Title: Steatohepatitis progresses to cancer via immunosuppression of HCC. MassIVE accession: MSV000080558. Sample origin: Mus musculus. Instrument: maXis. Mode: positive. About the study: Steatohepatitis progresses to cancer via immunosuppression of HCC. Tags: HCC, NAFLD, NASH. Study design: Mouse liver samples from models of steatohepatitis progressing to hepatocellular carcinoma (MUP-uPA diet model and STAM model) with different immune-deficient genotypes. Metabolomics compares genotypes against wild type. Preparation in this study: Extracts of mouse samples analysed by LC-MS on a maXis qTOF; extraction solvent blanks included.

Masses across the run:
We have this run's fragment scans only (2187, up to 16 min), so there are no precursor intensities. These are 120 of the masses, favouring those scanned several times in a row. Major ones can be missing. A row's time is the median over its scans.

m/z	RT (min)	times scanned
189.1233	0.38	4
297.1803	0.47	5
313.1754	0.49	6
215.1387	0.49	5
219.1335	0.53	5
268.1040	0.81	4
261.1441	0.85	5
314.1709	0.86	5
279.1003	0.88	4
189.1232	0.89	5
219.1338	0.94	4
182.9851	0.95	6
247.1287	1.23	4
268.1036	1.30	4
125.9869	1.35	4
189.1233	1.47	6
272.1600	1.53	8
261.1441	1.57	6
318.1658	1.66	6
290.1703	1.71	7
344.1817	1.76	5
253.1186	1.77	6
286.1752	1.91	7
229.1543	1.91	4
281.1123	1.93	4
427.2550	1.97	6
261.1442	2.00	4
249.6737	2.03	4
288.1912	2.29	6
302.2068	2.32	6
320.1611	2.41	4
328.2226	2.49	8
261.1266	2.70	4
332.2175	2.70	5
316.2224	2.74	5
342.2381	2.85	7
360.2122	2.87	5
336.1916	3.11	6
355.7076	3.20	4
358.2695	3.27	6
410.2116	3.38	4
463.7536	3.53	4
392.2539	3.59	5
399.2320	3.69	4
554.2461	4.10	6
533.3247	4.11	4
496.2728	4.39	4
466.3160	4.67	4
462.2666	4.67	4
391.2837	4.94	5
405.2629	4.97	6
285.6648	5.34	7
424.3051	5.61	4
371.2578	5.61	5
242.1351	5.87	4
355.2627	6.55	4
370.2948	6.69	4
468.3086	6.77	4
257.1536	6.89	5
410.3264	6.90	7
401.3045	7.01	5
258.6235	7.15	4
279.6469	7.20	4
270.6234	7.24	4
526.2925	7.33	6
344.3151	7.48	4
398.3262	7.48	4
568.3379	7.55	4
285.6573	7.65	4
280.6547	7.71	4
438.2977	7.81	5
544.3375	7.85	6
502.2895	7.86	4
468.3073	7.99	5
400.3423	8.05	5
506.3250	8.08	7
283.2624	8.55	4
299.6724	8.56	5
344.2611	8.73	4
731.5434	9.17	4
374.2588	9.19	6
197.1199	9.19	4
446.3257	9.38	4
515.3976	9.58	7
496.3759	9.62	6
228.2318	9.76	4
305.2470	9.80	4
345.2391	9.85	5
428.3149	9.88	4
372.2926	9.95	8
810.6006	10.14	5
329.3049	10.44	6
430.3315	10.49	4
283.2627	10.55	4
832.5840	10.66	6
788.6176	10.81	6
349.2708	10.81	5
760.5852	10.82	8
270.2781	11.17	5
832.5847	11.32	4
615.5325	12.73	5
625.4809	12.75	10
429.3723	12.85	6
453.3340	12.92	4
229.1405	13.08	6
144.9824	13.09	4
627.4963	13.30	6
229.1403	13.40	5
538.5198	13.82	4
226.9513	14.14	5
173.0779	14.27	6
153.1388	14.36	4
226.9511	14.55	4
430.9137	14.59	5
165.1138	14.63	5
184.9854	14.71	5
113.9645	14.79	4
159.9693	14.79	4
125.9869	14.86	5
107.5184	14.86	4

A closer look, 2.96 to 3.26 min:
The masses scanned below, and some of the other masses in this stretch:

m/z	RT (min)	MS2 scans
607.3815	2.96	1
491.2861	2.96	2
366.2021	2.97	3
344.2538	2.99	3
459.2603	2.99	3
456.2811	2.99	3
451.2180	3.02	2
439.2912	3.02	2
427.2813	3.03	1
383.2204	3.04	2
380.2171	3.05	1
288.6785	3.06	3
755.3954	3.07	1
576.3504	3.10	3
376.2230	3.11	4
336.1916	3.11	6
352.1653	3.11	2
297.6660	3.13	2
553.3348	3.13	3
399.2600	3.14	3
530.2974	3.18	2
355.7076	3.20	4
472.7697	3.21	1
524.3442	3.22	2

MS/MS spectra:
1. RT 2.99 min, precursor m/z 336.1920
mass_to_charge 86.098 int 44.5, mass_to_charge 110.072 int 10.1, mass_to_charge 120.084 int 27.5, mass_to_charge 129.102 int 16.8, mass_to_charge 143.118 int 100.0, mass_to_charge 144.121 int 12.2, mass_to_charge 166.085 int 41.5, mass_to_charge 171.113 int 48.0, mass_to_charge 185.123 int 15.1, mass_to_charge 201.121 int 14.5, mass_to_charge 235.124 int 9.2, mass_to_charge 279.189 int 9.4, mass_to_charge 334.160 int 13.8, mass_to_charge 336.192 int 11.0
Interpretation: Ion C17H26N3O4+, likely [M+H]+ of C17H25N3O4; structure open. Confidence 0.87.
Candidates for C17H25N3O4 [M+H]+, with the chance of each: Gly-Leu-Phe, CC(C)CC(NC(=O)CN)C(=O)NC(Cc1ccccc1)C(=O)O (0.35); Leu-Gly-Phe, CC(C)CC(N)C(=O)NCC(=O)NC(Cc1ccccc1)C(=O)O (0.15); Gly-Ile-Phe, CCC(C)C(NC(=O)CN)C(=O)NC(Cc1ccccc1)C(=O)O (0.11); Ala-Val-Phe, CC(N)C(=O)NC(C(=O)NC(Cc1ccccc1)C(=O)O)C(C)C (0.03); not listed (0.36)

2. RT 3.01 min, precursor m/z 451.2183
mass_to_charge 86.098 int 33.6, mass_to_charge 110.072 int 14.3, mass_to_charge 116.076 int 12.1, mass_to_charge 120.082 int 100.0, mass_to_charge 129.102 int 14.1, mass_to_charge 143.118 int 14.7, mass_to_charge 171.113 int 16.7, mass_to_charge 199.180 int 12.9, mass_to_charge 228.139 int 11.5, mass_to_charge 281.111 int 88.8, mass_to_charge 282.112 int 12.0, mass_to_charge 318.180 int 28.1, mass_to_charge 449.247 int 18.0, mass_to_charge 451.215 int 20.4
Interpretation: Ion formula probably C21H31N4O7+. Confidence 0.78.

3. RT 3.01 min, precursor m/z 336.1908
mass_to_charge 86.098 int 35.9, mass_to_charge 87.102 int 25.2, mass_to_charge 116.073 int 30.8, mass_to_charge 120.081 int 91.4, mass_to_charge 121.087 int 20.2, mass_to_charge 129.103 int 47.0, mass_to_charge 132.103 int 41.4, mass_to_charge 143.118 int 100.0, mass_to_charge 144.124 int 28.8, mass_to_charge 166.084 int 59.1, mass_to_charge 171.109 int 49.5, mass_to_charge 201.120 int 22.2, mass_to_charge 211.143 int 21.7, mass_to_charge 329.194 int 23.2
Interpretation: Ion C17H26N3O4+, likely [M+H]+ of C17H25N3O4; structure open.

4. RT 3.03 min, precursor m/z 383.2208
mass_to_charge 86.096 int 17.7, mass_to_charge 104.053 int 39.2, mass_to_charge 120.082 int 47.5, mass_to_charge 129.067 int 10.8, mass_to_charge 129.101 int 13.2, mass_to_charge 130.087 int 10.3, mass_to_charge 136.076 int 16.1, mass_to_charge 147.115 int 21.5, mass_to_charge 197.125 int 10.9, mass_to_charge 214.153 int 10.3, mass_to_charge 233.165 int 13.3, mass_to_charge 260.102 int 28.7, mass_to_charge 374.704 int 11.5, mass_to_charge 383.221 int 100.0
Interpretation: By mass alone: 136.076 C8H10NO+, 130.087 C6H12NO2+. Often a marker: 136.076 (tyrosine immonium); isomers are possible.

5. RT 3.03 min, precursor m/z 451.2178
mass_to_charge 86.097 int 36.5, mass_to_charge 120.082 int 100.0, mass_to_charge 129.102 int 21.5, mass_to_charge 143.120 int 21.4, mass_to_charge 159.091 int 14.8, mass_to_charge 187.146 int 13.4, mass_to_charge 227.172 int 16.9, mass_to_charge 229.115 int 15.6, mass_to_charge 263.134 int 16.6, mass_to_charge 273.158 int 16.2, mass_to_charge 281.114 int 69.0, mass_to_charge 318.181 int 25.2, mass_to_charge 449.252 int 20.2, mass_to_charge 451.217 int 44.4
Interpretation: Ion formula probably C21H31N4O7+. This scan alone may not settle the call. Confidence 0.77.

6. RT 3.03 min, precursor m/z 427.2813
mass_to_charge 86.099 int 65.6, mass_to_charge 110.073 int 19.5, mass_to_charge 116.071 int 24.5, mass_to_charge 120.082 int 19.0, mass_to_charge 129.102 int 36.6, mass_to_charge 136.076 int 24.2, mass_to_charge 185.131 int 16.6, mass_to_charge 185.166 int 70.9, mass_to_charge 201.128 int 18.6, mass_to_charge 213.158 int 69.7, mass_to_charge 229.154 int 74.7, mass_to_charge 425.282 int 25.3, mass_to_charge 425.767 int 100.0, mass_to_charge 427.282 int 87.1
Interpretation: By mass alone: 136.076 C8H10NO+, 129.102 C6H13N2O+, 120.082 C8H10N+, 116.071 C5H10NO2+. Often a marker: 136.076 (tyrosine immonium), 120.082 (phenylalanine immonium); isomers are possible.

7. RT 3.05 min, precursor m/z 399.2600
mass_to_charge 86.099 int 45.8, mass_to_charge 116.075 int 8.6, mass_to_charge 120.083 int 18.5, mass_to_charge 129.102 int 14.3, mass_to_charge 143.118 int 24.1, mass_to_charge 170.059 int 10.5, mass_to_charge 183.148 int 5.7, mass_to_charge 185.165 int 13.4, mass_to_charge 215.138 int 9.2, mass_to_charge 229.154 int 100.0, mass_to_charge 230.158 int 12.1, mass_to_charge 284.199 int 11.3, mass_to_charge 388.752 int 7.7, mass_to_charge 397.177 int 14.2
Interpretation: Ion formula C19H35N4O5+; adduct and structure open. This scan alone may not settle the call.

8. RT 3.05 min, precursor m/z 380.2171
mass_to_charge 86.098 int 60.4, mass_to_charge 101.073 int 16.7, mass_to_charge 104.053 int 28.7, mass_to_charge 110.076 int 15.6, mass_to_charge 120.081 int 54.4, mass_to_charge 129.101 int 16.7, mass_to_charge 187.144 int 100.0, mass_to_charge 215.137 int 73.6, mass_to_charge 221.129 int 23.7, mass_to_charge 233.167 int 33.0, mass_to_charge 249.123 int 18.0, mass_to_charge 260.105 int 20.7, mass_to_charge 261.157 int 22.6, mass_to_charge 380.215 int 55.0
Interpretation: By mass alone: 120.081 C8H10N+. Often a marker: 120.081 (phenylalanine immonium); isomers are possible.

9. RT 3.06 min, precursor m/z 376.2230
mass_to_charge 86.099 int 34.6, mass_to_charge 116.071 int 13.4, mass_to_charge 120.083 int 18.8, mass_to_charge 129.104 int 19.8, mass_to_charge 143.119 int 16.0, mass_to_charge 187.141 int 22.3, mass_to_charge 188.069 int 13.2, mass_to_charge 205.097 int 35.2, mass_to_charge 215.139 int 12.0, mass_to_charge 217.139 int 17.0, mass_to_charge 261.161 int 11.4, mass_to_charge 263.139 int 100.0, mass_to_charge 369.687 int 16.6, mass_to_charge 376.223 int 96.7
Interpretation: Ion C20H30N3O4+, likely [M+H]+ of C20H29N3O4; structure open. Confidence 0.81. Likely class: Carboxylic acids and derivatives.
Candidates for C20H29N3O4 [M+H]+, with the chance of each: Ile-Phe-Pro, CCC(C)C(N)C(=O)NC(Cc1ccccc1)C(=O)N1CCCC1C(=O)O (0.21); Leu-Phe-Pro, CC(C)CC(N)C(=O)NC(Cc1ccccc1)C(=O)N1CCCC1C(=O)O (0.13); Leu-Pro-Phe, CC(C)CC(N)C(=O)N1CCCC1C(=O)NC(Cc1ccccc1)C(=O)O (0.10); Ile-Pro-Phe, CCC(C)C(N)C(=O)N1CCCC1C(=O)NC(Cc1ccccc1)C(=O)O (0.08); Phe-Ile-Pro, CCC(C)C(NC(=O)C(N)Cc1ccccc1)C(=O)N1CCCC1C(=O)O (0.04); not listed (0.44)

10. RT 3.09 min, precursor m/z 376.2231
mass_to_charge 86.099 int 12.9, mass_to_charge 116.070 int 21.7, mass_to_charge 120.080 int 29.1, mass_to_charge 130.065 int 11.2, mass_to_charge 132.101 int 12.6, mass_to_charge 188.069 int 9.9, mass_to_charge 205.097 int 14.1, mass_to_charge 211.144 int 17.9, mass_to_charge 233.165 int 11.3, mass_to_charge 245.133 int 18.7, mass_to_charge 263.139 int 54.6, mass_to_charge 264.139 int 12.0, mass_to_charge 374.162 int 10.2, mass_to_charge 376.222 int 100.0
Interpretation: Ion formula probably C20H30N3O4+. Confidence 0.55.
Candidates for C20H29N3O4 [M+H]+, with the chance of each: Ile-Phe-Pro, CCC(C)C(N)C(=O)NC(Cc1ccccc1)C(=O)N1CCCC1C(=O)O (0.15); Leu-Phe-Pro, CC(C)CC(N)C(=O)NC(Cc1ccccc1)C(=O)N1CCCC1C(=O)O (0.11); Leu-Pro-Phe, CC(C)CC(N)C(=O)N1CCCC1C(=O)NC(Cc1ccccc1)C(=O)O (0.05); not listed (0.69)

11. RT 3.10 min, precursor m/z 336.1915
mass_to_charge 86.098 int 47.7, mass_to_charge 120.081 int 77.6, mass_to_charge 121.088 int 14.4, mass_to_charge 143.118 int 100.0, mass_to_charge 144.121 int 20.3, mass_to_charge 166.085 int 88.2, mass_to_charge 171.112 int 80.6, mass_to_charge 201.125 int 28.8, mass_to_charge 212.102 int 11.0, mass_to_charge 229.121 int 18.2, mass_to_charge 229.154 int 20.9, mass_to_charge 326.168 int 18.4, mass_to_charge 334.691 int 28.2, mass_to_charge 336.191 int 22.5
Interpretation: Ion C17H26N3O4+, likely [M+H]+ of C17H25N3O4; structure open. This scan alone may not settle the call. Confidence 0.75.
Candidates for C17H25N3O4 [M+H]+, with the chance of each: Gly-Leu-Phe, CC(C)CC(NC(=O)CN)C(=O)NC(Cc1ccccc1)C(=O)O (0.26); Leu-Gly-Phe, CC(C)CC(N)C(=O)NCC(=O)NC(Cc1ccccc1)C(=O)O (0.10); Ala-Val-Phe, CC(N)C(=O)NC(C(=O)NC(Cc1ccccc1)C(=O)O)C(C)C (0.08); Gly-Ile-Phe, CCC(C)C(NC(=O)CN)C(=O)NC(Cc1ccccc1)C(=O)O (0.07); Ile-Gly-Phe, CCC(C)C(N)C(=O)NCC(=O)NC(Cc1ccccc1)C(=O)O (0.03); not listed (0.46)

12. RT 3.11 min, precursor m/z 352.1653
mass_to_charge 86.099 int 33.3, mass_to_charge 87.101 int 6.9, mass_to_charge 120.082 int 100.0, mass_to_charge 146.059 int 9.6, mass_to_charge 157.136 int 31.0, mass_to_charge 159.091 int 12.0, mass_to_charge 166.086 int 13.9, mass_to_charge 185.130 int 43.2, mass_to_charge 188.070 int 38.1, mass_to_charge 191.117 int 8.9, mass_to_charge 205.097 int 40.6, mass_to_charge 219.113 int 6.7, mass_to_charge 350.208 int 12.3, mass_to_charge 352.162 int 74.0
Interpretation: By mass alone: 159.091 C10H11N2+, 120.082 C8H10N+. Often a marker: 120.082 (phenylalanine immonium); isomers are possible.

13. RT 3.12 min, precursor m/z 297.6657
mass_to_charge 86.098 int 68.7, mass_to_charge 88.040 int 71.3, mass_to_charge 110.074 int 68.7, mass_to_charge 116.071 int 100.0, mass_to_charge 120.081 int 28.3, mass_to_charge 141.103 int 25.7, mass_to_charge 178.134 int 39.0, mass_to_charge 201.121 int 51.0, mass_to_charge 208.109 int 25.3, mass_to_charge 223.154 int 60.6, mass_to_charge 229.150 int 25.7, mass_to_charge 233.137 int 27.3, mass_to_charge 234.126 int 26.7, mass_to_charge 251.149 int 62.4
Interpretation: No confident match or formula.

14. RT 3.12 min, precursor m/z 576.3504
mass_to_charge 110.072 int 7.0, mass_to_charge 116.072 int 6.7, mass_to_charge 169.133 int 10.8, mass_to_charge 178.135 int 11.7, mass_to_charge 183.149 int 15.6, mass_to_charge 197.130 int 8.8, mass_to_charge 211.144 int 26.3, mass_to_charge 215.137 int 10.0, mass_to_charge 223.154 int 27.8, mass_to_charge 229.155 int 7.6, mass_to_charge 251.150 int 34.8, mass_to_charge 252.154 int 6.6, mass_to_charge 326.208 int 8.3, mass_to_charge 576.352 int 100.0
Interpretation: Ion C28H46N7O6+, likely [M+H]+ of C28H45N7O6; structure open. Confidence 0.94. Likely class: Polypeptides.

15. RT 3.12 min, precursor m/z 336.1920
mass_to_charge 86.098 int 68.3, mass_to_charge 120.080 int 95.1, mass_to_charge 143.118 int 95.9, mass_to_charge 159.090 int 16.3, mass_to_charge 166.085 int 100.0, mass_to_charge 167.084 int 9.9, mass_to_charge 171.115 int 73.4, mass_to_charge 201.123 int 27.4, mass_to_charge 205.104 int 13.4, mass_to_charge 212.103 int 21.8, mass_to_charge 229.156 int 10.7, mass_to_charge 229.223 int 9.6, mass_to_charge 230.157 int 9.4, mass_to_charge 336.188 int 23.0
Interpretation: Ion formula C17H26N3O4+; adduct and structure open. This scan alone may not settle the call.

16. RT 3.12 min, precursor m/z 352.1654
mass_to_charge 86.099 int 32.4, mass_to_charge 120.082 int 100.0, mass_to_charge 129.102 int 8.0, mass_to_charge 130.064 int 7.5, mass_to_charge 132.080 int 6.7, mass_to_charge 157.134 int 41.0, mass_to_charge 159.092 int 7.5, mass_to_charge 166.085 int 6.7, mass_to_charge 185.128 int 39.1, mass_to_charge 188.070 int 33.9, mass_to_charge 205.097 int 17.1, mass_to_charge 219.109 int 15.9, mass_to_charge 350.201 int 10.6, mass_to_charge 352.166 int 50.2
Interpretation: [M+H]+ of C20H21N3O3; a weak lead is Trp-Phe, NC(Cc1c[nH]c2ccccc12)C(=O)NC(Cc1ccccc1)C(=O)O or something close to it. This scan alone may not settle the call. Confidence 0.52.
Candidates for C20H21N3O3 [M+H]+, with the chance of each: Trp-Phe, NC(Cc1c[nH]c2ccccc12)C(=O)NC(Cc1ccccc1)C(=O)O (0.13); H-phe-trp-oh, NC(Cc1ccccc1)C(=O)NC(Cc1c[nH]c2ccccc12)C(=O)O (0.10); not listed (0.77)

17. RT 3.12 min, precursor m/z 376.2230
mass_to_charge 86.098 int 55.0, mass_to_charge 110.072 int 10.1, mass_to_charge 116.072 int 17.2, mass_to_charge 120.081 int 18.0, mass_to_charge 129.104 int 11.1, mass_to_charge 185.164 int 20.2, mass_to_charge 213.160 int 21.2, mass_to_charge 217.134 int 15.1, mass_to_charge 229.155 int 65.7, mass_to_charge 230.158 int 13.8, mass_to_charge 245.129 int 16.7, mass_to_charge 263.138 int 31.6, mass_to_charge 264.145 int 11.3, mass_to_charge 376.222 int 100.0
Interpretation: Ion formula probably C20H30N3O4+.

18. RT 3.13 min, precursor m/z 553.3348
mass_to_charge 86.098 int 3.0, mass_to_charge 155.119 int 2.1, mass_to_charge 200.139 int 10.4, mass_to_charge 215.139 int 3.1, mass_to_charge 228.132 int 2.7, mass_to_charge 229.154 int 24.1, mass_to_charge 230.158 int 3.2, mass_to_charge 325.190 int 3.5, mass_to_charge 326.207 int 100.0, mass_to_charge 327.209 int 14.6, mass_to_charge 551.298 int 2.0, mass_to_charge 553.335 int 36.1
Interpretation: [M+H]+ of C26H44N6O7; a weak lead is CCC(C)C(NC(=O)C(N)CC(N)=O)C(=O)N1CCCC1C(=O)N1CCCC1C(=O)NC(CC(C)C)C(=O)O or something close to it. Confidence 0.52. Likely class: Polypeptides.

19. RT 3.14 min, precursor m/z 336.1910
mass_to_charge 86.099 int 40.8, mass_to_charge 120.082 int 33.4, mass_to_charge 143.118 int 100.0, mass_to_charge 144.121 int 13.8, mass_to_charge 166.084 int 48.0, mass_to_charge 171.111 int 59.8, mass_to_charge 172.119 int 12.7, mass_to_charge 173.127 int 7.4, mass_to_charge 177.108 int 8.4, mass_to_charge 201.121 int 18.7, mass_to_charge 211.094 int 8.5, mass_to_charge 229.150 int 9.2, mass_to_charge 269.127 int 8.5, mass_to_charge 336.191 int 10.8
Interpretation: Ion formula C17H26N3O4+; adduct and structure open. This scan alone may not settle the call.

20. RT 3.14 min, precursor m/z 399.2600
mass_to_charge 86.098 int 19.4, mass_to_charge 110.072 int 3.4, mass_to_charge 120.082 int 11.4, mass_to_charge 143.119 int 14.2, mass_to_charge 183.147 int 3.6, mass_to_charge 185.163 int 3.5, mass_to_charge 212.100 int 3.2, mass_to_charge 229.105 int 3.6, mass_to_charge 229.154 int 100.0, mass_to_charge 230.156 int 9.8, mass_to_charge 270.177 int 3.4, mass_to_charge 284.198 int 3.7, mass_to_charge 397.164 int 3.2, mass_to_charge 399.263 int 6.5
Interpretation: Ion C19H35N4O5+, likely [M+H]+ of C19H34N4O5; structure open. This scan alone may not settle the call. Confidence 0.92.
Candidates for C19H34N4O5 [M+H]+, with the chance of each: CCC(C)C(NC(=O)C1CCCN1C(=O)C(NC(=O)C(C)N)C(C)C)C(=O)O (0.11); not listed (0.89)

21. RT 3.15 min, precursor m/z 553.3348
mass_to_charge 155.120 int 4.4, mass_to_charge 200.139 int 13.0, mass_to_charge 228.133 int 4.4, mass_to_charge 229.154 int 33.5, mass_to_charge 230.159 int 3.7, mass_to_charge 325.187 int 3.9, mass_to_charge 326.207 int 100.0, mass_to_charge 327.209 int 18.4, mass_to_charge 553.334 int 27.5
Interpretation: [M+H]+ of C26H44N6O7; a weak lead is CCC(C)C(NC(=O)C(N)CC(N)=O)C(=O)N1CCCC1C(=O)N1CCCC1C(=O)NC(CC(C)C)C(=O)O or something close to it. Confidence 0.52. Likely class: Polypeptides.

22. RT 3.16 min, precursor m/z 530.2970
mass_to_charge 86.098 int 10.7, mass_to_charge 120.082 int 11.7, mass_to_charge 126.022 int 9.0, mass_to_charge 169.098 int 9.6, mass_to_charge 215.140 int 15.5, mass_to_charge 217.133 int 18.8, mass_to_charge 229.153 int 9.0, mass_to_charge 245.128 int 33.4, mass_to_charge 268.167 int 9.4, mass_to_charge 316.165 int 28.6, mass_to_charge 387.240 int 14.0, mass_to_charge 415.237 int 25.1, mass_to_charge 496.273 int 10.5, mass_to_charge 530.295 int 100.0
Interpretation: Ion C27H40N5O6+, likely [M+H]+ of C27H39N5O6; structure open. Confidence 0.73.
Candidates for C27H39N5O6 [M+H]+, with the chance of each: CC(NC(=O)C1CCCN1C(=O)C(N)Cc1ccccc1)C(=O)NC(C(=O)N1CCCC1C(=O)O)C(C)C (in silico) (0.12); not listed (0.88)

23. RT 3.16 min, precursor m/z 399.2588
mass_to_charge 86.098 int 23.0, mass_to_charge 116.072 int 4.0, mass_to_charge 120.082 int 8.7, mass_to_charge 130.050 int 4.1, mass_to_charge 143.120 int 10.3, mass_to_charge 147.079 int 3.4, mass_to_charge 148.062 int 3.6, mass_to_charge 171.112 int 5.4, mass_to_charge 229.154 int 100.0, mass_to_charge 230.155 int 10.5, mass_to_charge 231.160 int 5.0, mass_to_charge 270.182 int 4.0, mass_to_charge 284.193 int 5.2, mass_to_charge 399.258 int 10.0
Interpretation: Ion C19H35N4O5+, likely [M+H]+ of C19H34N4O5; structure open. This scan alone may not settle the call. Confidence 0.84.
Candidates for C19H34N4O5 [M+H]+, with the chance of each: CCC(C)C(NC(=O)C1CCCN1C(=O)C(NC(=O)C(C)N)C(C)C)C(=O)O (0.10); not listed (0.90)

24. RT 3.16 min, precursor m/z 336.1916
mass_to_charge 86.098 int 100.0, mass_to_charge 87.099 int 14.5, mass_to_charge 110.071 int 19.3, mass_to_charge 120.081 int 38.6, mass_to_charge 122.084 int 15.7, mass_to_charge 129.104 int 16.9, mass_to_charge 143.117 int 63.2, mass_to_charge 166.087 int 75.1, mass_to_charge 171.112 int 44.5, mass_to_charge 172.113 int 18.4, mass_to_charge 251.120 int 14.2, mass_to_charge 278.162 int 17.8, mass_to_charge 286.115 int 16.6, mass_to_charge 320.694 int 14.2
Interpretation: Ion formula probably C17H26N3O4+.

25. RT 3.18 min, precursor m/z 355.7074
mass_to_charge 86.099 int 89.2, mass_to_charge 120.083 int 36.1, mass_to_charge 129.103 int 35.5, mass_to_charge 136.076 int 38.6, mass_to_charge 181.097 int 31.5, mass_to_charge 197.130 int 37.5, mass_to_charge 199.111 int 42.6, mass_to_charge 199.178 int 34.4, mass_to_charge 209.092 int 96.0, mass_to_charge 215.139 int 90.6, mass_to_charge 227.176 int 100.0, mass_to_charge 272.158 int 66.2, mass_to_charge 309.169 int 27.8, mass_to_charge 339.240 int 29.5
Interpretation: By mass alone: 136.076 C8H10NO+, 129.103 C6H13N2O+. Often a marker: 136.076 (tyrosine immonium); isomers are possible.

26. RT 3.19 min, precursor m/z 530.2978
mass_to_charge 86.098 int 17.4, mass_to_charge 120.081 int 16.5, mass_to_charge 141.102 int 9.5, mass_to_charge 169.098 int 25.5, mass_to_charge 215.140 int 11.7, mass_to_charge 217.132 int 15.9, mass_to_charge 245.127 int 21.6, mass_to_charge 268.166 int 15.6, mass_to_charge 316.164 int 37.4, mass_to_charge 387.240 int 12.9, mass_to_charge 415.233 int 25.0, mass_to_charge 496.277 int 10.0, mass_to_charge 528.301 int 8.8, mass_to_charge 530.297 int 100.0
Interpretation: Ion C27H40N5O6+, likely [M+H]+ of C27H39N5O6; structure open. Confidence 0.93. Likely class: Polypeptides.
Candidates for C27H39N5O6 [M+H]+, with the chance of each: CC(NC(=O)C1CCCN1C(=O)C(N)Cc1ccccc1)C(=O)NC(C(=O)N1CCCC1C(=O)O)C(C)C (in silico) (0.13); not listed (0.87)

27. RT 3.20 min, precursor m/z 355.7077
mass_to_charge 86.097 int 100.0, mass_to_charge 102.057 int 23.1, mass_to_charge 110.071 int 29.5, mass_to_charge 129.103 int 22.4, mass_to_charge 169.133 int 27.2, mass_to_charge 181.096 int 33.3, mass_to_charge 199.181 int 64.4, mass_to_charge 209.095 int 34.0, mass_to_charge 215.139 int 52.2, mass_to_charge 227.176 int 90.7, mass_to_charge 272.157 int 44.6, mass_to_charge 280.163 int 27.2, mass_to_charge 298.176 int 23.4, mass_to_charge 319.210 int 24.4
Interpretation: By mass alone: 110.071 C5H8N3+. Often a marker: 110.071 (histidine immonium); isomers are possible.

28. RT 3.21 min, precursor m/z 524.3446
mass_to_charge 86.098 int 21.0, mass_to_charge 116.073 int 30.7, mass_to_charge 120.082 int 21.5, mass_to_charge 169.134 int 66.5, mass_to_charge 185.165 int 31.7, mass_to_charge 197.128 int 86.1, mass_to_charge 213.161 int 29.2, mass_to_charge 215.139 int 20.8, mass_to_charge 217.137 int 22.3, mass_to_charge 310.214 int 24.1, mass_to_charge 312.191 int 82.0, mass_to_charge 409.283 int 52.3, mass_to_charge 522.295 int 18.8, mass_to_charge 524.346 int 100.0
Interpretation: Ion C26H46N5O6+, likely [M+H]+ of C26H45N5O6; structure open. Confidence 0.97. Likely class: Polypeptides.
Candidates for C26H45N5O6 [M+H]+, with the chance of each: CC(C)CC(NC(=O)C(N)C(C)C)C(=O)N1CCCC1C(=O)NC(C(=O)N1CCCC1C(=O)O)C(C)C (0.11); CCC(C)C(NC(=O)C(N)C(C)C)C(=O)N1CCCC1C(=O)NC(C(=O)N1CCCC1C(=O)O)C(C)C (in silico) (0.03); not listed (0.86)

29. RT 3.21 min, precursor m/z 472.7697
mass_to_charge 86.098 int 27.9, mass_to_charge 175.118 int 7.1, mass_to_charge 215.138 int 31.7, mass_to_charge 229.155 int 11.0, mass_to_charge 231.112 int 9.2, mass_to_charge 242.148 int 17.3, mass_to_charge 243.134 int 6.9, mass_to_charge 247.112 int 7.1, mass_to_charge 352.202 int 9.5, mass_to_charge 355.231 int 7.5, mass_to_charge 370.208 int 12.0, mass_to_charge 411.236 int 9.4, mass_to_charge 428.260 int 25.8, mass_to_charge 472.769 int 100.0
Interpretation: No annotation.

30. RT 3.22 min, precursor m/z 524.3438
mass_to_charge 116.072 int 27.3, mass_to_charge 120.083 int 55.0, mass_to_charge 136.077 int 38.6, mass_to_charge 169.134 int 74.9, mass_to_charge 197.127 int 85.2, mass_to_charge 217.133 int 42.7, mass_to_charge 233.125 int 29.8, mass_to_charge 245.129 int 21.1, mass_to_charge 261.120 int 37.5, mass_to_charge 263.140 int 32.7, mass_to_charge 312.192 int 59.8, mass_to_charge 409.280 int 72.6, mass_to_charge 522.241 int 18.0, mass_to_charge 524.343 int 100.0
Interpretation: Ion formula probably C26H46N5O6+. Confidence 0.80.
Candidates for C26H45N5O6 [M+H]+, with the chance of each: CC(C)CC(NC(=O)C(N)C(C)C)C(=O)N1CCCC1C(=O)NC(C(=O)N1CCCC1C(=O)O)C(C)C (0.15); CC(C)CC(NC(=O)C(NC(=O)C1CCCN1C(=O)C(N)C(C)C)C(C)C)C(=O)N1CCCC1C(=O)O (0.04); not listed (0.81)

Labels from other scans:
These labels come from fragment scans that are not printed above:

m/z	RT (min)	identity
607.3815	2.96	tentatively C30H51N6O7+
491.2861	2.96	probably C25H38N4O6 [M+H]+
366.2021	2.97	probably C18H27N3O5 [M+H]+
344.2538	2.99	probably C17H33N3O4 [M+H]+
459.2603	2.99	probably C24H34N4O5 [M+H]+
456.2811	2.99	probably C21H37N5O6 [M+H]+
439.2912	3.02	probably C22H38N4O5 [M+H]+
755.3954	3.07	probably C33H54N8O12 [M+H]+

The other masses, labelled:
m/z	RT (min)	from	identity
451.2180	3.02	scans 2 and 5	tentatively C21H31N4O7+
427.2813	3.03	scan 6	not assigned
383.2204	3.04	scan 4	not assigned
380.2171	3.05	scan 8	not assigned
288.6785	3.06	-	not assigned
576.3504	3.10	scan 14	probably C28H45N7O6 [M+H]+
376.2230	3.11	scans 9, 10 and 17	probably C20H29N3O4 [M+H]+
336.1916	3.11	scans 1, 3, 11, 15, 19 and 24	probably C17H25N3O4 [M+H]+
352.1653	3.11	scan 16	tentatively Trp-Phe or an isomer, C20H21N3O3 [M+H]+
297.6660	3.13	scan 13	not assigned
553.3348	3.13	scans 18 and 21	tentatively CCC(C)C(NC(=O)C(N)CC(N)=O)C(=O)N1CCCC1C(=O)N1CCCC1C(=O)NC(CC(C)C)C(=O)O or an isomer, C26H44N6O7 [M+H]+
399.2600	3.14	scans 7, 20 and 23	probably C19H34N4O5 [M+H]+
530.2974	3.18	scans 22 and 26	probably C27H39N5O6 [M+H]+
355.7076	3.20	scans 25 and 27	not assigned
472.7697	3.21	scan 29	not assigned
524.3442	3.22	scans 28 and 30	probably C26H45N5O6 [M+H]+